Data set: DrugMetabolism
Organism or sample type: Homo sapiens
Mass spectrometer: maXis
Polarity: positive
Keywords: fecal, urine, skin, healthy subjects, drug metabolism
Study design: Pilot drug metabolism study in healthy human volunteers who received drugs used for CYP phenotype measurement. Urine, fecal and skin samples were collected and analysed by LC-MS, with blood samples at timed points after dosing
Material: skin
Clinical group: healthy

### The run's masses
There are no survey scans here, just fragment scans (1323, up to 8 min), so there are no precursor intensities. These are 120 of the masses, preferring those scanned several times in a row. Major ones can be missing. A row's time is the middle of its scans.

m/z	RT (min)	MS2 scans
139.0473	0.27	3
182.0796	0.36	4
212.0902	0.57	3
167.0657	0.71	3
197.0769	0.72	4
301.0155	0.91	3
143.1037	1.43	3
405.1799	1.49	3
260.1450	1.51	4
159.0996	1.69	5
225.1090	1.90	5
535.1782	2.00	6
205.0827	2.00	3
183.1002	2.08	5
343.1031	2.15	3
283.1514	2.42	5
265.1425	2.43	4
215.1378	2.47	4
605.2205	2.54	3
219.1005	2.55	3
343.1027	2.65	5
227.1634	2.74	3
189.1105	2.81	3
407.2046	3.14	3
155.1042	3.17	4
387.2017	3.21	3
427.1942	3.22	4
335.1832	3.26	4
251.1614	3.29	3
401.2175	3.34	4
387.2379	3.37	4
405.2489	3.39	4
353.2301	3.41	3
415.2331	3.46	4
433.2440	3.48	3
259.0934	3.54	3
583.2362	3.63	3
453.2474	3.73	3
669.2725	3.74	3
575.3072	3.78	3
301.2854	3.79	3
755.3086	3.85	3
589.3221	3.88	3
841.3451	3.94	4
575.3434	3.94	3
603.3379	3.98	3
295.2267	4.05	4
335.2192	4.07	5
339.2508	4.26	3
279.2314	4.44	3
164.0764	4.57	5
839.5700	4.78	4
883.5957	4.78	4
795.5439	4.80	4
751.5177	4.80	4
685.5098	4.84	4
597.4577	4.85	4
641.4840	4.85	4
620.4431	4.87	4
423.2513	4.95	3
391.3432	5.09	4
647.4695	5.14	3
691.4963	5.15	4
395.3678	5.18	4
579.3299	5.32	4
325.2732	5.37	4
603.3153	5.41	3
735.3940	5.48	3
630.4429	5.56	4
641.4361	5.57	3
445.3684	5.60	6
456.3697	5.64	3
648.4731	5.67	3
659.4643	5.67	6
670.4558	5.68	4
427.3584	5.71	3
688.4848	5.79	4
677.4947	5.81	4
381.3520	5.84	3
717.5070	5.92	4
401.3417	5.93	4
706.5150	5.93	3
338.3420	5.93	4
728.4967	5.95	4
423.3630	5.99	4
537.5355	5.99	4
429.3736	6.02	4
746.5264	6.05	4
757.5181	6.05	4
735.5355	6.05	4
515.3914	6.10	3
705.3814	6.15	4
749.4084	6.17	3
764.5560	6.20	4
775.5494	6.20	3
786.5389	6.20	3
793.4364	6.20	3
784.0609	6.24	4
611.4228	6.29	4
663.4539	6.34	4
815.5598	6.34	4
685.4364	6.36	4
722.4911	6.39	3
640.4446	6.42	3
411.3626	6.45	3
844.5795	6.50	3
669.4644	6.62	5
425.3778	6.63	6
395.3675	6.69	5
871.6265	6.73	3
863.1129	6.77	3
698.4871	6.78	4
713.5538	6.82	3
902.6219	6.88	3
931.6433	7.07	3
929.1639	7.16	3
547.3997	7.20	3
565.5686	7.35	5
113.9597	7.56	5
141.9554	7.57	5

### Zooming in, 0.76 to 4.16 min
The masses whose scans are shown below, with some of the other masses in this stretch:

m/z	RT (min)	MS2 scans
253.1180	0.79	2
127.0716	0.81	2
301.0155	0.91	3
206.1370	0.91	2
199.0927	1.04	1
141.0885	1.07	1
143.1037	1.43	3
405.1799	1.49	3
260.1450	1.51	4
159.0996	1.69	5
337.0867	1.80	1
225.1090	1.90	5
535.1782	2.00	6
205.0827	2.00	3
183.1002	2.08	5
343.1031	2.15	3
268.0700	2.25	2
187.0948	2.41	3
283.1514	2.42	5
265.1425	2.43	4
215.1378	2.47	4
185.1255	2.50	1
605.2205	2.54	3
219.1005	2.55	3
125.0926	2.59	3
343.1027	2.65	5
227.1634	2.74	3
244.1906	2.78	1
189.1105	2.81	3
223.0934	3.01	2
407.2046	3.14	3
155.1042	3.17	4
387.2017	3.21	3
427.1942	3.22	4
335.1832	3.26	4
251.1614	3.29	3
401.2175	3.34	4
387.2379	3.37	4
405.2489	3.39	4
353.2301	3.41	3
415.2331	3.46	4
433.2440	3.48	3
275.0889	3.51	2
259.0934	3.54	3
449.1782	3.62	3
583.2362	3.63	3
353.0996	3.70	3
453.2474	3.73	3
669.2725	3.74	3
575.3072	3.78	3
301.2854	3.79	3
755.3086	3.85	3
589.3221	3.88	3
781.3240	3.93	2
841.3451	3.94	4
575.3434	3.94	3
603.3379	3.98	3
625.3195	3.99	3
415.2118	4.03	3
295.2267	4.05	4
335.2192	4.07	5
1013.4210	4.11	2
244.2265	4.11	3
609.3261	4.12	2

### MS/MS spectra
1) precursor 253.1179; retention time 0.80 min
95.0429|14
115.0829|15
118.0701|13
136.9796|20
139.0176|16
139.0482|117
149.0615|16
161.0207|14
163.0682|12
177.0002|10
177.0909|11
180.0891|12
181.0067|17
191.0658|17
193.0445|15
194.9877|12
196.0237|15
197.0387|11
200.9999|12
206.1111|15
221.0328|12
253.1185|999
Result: Best ion formula, uncertain: C12H17N2O4+. This scan alone may not settle the call.

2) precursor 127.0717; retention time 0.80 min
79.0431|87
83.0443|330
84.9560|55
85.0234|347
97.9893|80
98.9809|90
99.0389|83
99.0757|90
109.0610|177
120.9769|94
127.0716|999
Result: Mass differences fit H2O to 109.0610, CO to 99.0757, C2H4 to 99.0389, C3H6 to 85.0234.

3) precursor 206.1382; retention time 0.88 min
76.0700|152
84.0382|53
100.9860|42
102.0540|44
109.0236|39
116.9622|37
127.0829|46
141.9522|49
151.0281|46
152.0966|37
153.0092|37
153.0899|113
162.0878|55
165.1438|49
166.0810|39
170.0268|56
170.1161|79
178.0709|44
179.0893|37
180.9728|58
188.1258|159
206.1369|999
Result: Best ion formula, uncertain: C9H20NO4+.

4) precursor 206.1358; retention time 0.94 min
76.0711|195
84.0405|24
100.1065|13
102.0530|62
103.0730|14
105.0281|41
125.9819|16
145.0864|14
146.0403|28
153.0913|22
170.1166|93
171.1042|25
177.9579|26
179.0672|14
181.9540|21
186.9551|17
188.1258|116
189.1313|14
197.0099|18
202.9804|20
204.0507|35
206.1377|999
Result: Mass differences fit H2O to 188.1258. By mass alone: 102.0530 C4H8NO2+.

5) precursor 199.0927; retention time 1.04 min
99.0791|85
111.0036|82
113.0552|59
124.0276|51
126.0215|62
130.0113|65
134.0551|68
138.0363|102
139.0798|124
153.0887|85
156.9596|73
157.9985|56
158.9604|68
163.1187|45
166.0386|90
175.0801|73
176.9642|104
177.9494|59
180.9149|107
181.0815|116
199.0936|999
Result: Composition C8H16NaO4+; not identified further. This ion alone may not settle the call.

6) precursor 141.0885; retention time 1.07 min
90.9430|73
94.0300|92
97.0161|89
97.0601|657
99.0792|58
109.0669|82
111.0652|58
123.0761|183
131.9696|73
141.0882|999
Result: Best ion formula, uncertain: C6H14NaO2+. This scan alone may not settle the call.

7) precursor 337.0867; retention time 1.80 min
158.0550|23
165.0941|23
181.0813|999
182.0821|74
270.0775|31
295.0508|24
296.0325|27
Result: Candidate ion formulas, none certain: C15H17N2O5S+, score 0.18.

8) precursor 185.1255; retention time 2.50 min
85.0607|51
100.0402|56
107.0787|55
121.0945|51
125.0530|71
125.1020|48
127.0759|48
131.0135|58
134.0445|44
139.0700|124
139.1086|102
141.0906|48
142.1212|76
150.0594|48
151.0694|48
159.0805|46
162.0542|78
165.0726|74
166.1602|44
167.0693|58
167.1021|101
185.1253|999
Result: Mass differences fit C6H6 to 107.0787.

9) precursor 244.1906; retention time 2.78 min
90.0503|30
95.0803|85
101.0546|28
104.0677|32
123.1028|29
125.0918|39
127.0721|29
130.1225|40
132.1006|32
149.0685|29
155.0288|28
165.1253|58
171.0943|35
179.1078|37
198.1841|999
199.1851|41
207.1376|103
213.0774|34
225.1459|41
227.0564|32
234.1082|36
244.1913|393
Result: Ion C13H26NO3+, likely [M+H]+ of C13H25NO3; structure open. (p = 0.81). Likely class: Carboxylic acids and derivatives.
Peaks: m/z 165.1253 C11H17O+ | m/z 198.1841 C12H24NO+ (loss of CH2O2) | m/z 244.1913 C13H26NO3+ (precursor)

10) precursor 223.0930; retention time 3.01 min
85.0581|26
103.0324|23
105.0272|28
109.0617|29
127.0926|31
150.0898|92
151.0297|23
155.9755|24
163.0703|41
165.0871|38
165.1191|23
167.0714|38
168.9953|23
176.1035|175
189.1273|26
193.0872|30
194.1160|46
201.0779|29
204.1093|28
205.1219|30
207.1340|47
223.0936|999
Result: Mass differences fit C2H4O2 to 163.0703.

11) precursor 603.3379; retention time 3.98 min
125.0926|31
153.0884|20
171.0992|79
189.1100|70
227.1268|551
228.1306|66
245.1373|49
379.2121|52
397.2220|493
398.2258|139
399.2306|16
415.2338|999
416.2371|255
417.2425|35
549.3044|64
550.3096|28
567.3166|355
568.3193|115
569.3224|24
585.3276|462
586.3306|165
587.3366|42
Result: Best ion formula, uncertain: C30H51O12+.
Peaks: m/z 171.0992 C9H15O3+ | m/z 189.1100 C9H17O4+ | m/z 227.1268 C12H19O4+ | m/z 245.1373 C12H21O5+ | m/z 379.2121 C21H31O6+ | m/z 397.2220 C21H33O7+ | m/z 415.2338 C21H35O8+ | m/z 549.3044 C30H45O9+ (loss of 3 H2O) | m/z 567.3166 C30H47O10+ (loss of 2 H2O) | m/z 585.3276 C30H49O11+ (loss of H2O)

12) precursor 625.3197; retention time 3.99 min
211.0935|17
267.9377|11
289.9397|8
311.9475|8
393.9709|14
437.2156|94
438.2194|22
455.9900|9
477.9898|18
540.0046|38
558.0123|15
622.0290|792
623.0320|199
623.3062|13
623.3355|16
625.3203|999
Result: Best ion formula, uncertain: C30H50NaO12+. This ion alone may not settle the call.

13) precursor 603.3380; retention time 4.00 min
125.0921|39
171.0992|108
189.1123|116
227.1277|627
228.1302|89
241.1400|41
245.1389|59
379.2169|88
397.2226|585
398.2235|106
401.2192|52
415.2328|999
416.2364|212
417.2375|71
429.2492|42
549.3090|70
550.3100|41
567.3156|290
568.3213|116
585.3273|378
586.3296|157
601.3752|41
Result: Best ion formula, uncertain: C30H51O12+.
Peaks: m/z 171.0992 C9H15O3+ | m/z 189.1123 C9H17O4+ | m/z 227.1277 C12H19O4+ | m/z 241.1400 C13H21O4+ | m/z 245.1389 C12H21O5+ | m/z 397.2226 C21H33O7+ | m/z 401.2192 C20H33O8+ | m/z 415.2328 C21H35O8+ | m/z 429.2492 C22H37O8+ | m/z 549.3090 C30H45O9+ (loss of 3 H2O) | m/z 567.3156 C30H47O10+ (loss of 2 H2O) | m/z 585.3273 C30H49O11+ (loss of H2O)

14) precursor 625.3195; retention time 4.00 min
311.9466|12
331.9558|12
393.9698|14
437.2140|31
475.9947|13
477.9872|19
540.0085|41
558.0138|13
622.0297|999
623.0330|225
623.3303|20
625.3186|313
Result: Best ion formula, uncertain: C30H50NaO12+. This ion alone may not settle the call. Some main peaks are unassigned, so the spectrum may be mixed.

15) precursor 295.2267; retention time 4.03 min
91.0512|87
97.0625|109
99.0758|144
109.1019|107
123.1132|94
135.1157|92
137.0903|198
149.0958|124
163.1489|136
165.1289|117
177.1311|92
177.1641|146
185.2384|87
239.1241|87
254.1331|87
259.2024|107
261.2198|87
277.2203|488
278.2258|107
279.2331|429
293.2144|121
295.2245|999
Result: Best ion formula, uncertain: C18H31O3+.

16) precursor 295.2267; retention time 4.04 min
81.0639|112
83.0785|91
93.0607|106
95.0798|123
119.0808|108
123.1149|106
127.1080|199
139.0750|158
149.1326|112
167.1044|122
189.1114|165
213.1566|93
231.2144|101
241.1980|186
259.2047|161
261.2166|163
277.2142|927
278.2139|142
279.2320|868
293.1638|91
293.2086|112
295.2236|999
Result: Composition C18H31O3+; not identified further.

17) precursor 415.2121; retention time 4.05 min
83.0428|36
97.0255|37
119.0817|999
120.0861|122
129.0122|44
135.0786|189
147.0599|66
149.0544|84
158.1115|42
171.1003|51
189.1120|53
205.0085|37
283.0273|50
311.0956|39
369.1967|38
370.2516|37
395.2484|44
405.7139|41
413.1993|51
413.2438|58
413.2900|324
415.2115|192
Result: Ion C24H31O6+, likely [M+H]+ of C24H30O6; structure open. Some main peaks are unassigned, so the spectrum may be mixed.

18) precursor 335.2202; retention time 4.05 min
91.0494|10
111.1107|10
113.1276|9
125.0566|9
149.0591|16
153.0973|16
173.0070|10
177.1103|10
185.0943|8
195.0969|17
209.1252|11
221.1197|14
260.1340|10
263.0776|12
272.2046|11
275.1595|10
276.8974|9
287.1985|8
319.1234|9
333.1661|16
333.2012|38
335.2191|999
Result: Best ion formula, uncertain: C18H32NaO4+. This scan alone may not settle the call.

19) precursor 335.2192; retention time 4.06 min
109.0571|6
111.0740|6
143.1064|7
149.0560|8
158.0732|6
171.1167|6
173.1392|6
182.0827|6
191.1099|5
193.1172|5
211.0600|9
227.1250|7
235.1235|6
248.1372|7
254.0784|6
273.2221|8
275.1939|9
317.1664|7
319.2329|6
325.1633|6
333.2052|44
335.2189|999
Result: Best ion formula, uncertain: C18H32NaO4+. This scan alone may not settle the call.

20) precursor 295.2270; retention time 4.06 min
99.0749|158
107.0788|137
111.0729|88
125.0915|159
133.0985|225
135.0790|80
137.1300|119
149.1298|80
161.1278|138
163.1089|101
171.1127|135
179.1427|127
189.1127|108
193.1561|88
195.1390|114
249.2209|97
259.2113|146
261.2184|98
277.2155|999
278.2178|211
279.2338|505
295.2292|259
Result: Composition C18H31O3+; not identified further.

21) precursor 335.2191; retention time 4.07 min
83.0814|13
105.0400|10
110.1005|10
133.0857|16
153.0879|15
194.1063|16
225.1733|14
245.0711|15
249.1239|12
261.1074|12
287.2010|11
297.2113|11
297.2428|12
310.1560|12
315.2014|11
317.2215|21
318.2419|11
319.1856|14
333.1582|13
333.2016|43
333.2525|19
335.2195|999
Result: Best ion formula, uncertain: C18H32NaO4+. This scan alone may not settle the call.

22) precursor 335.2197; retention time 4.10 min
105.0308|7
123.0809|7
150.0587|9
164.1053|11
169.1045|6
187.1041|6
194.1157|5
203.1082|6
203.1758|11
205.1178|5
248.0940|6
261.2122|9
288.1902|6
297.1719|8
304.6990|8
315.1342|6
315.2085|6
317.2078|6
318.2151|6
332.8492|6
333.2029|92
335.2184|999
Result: Best ion formula, uncertain: C18H32NaO4+. This scan alone may not settle the call.

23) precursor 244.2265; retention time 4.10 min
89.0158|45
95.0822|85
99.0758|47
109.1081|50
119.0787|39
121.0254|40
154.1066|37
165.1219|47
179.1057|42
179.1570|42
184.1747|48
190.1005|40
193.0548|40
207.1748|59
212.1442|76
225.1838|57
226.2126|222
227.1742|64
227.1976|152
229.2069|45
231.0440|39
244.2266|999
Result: Best ion formula, uncertain: C14H30NO2+.

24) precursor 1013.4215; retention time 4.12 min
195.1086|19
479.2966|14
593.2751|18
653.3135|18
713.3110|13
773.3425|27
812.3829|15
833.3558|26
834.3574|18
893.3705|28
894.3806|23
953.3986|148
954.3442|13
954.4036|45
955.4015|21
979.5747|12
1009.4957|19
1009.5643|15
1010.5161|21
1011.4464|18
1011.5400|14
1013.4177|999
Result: Best ion formula, uncertain: C46H70NaO23+. This scan alone may not settle the call. (p = 0.72).
Peaks: m/z 833.3558 C40H58NaO17+ | m/z 1013.4177 C46H70NaO23+ (precursor)

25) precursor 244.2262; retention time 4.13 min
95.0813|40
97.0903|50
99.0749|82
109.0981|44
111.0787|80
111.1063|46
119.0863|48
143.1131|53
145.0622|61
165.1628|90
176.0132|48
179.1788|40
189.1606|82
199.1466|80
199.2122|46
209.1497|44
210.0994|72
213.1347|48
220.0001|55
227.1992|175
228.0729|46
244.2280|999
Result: Best ion formula, uncertain: C14H30NO2+.

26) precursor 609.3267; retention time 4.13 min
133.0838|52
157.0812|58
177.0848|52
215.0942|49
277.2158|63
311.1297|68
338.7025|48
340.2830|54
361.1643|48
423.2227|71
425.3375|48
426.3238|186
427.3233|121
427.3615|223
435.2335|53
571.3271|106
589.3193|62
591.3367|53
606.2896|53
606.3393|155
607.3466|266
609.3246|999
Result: Best ion formula, uncertain: C30H50NaO11+. This ion alone may not settle the call.

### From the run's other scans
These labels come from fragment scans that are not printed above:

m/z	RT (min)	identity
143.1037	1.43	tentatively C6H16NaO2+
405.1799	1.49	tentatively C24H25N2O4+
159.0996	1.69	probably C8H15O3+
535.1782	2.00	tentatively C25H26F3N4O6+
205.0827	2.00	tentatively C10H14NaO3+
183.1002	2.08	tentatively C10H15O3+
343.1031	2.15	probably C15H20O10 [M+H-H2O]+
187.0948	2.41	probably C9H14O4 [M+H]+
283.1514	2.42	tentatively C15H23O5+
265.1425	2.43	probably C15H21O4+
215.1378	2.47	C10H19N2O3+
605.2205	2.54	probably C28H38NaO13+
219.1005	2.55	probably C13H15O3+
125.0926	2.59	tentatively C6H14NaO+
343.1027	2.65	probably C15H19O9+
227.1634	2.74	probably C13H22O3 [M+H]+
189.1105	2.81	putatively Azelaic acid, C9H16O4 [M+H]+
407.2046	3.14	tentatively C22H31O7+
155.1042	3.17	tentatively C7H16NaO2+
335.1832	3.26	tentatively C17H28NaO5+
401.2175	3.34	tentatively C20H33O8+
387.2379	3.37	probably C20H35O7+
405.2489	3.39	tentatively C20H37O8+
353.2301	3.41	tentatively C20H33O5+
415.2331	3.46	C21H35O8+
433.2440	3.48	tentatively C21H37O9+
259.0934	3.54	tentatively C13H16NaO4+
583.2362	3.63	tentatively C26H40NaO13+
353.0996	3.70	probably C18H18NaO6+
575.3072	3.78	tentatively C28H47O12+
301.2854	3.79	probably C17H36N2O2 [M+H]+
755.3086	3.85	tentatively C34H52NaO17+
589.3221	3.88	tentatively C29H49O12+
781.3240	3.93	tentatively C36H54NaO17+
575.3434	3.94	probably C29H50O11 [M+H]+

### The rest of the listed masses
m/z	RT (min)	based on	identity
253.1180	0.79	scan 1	tentatively C12H17N2O4+
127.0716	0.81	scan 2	unassigned
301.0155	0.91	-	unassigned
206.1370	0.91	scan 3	tentatively C9H20NO4+
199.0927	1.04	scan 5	probably C8H16NaO4+
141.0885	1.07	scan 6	tentatively C6H14NaO2+
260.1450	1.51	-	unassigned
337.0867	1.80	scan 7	unassigned
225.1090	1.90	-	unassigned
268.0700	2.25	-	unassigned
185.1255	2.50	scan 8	unassigned
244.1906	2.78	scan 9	probably C13H25NO3 [M+H]+
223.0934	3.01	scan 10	unassigned
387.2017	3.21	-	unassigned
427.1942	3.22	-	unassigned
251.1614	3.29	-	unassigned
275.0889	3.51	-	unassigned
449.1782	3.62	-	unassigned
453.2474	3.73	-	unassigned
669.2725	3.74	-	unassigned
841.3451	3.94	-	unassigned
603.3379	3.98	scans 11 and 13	tentatively C30H51O12+
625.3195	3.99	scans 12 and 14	tentatively C30H50NaO12+
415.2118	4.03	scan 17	probably C24H30O6 [M+H]+ (the spectrum may be mixed)
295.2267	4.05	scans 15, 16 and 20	tentatively C18H31O3+
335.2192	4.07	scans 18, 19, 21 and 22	tentatively C18H32NaO4+
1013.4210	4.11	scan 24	tentatively C46H70NaO23+
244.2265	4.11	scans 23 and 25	tentatively C14H30NO2+
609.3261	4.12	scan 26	tentatively C30H50NaO11+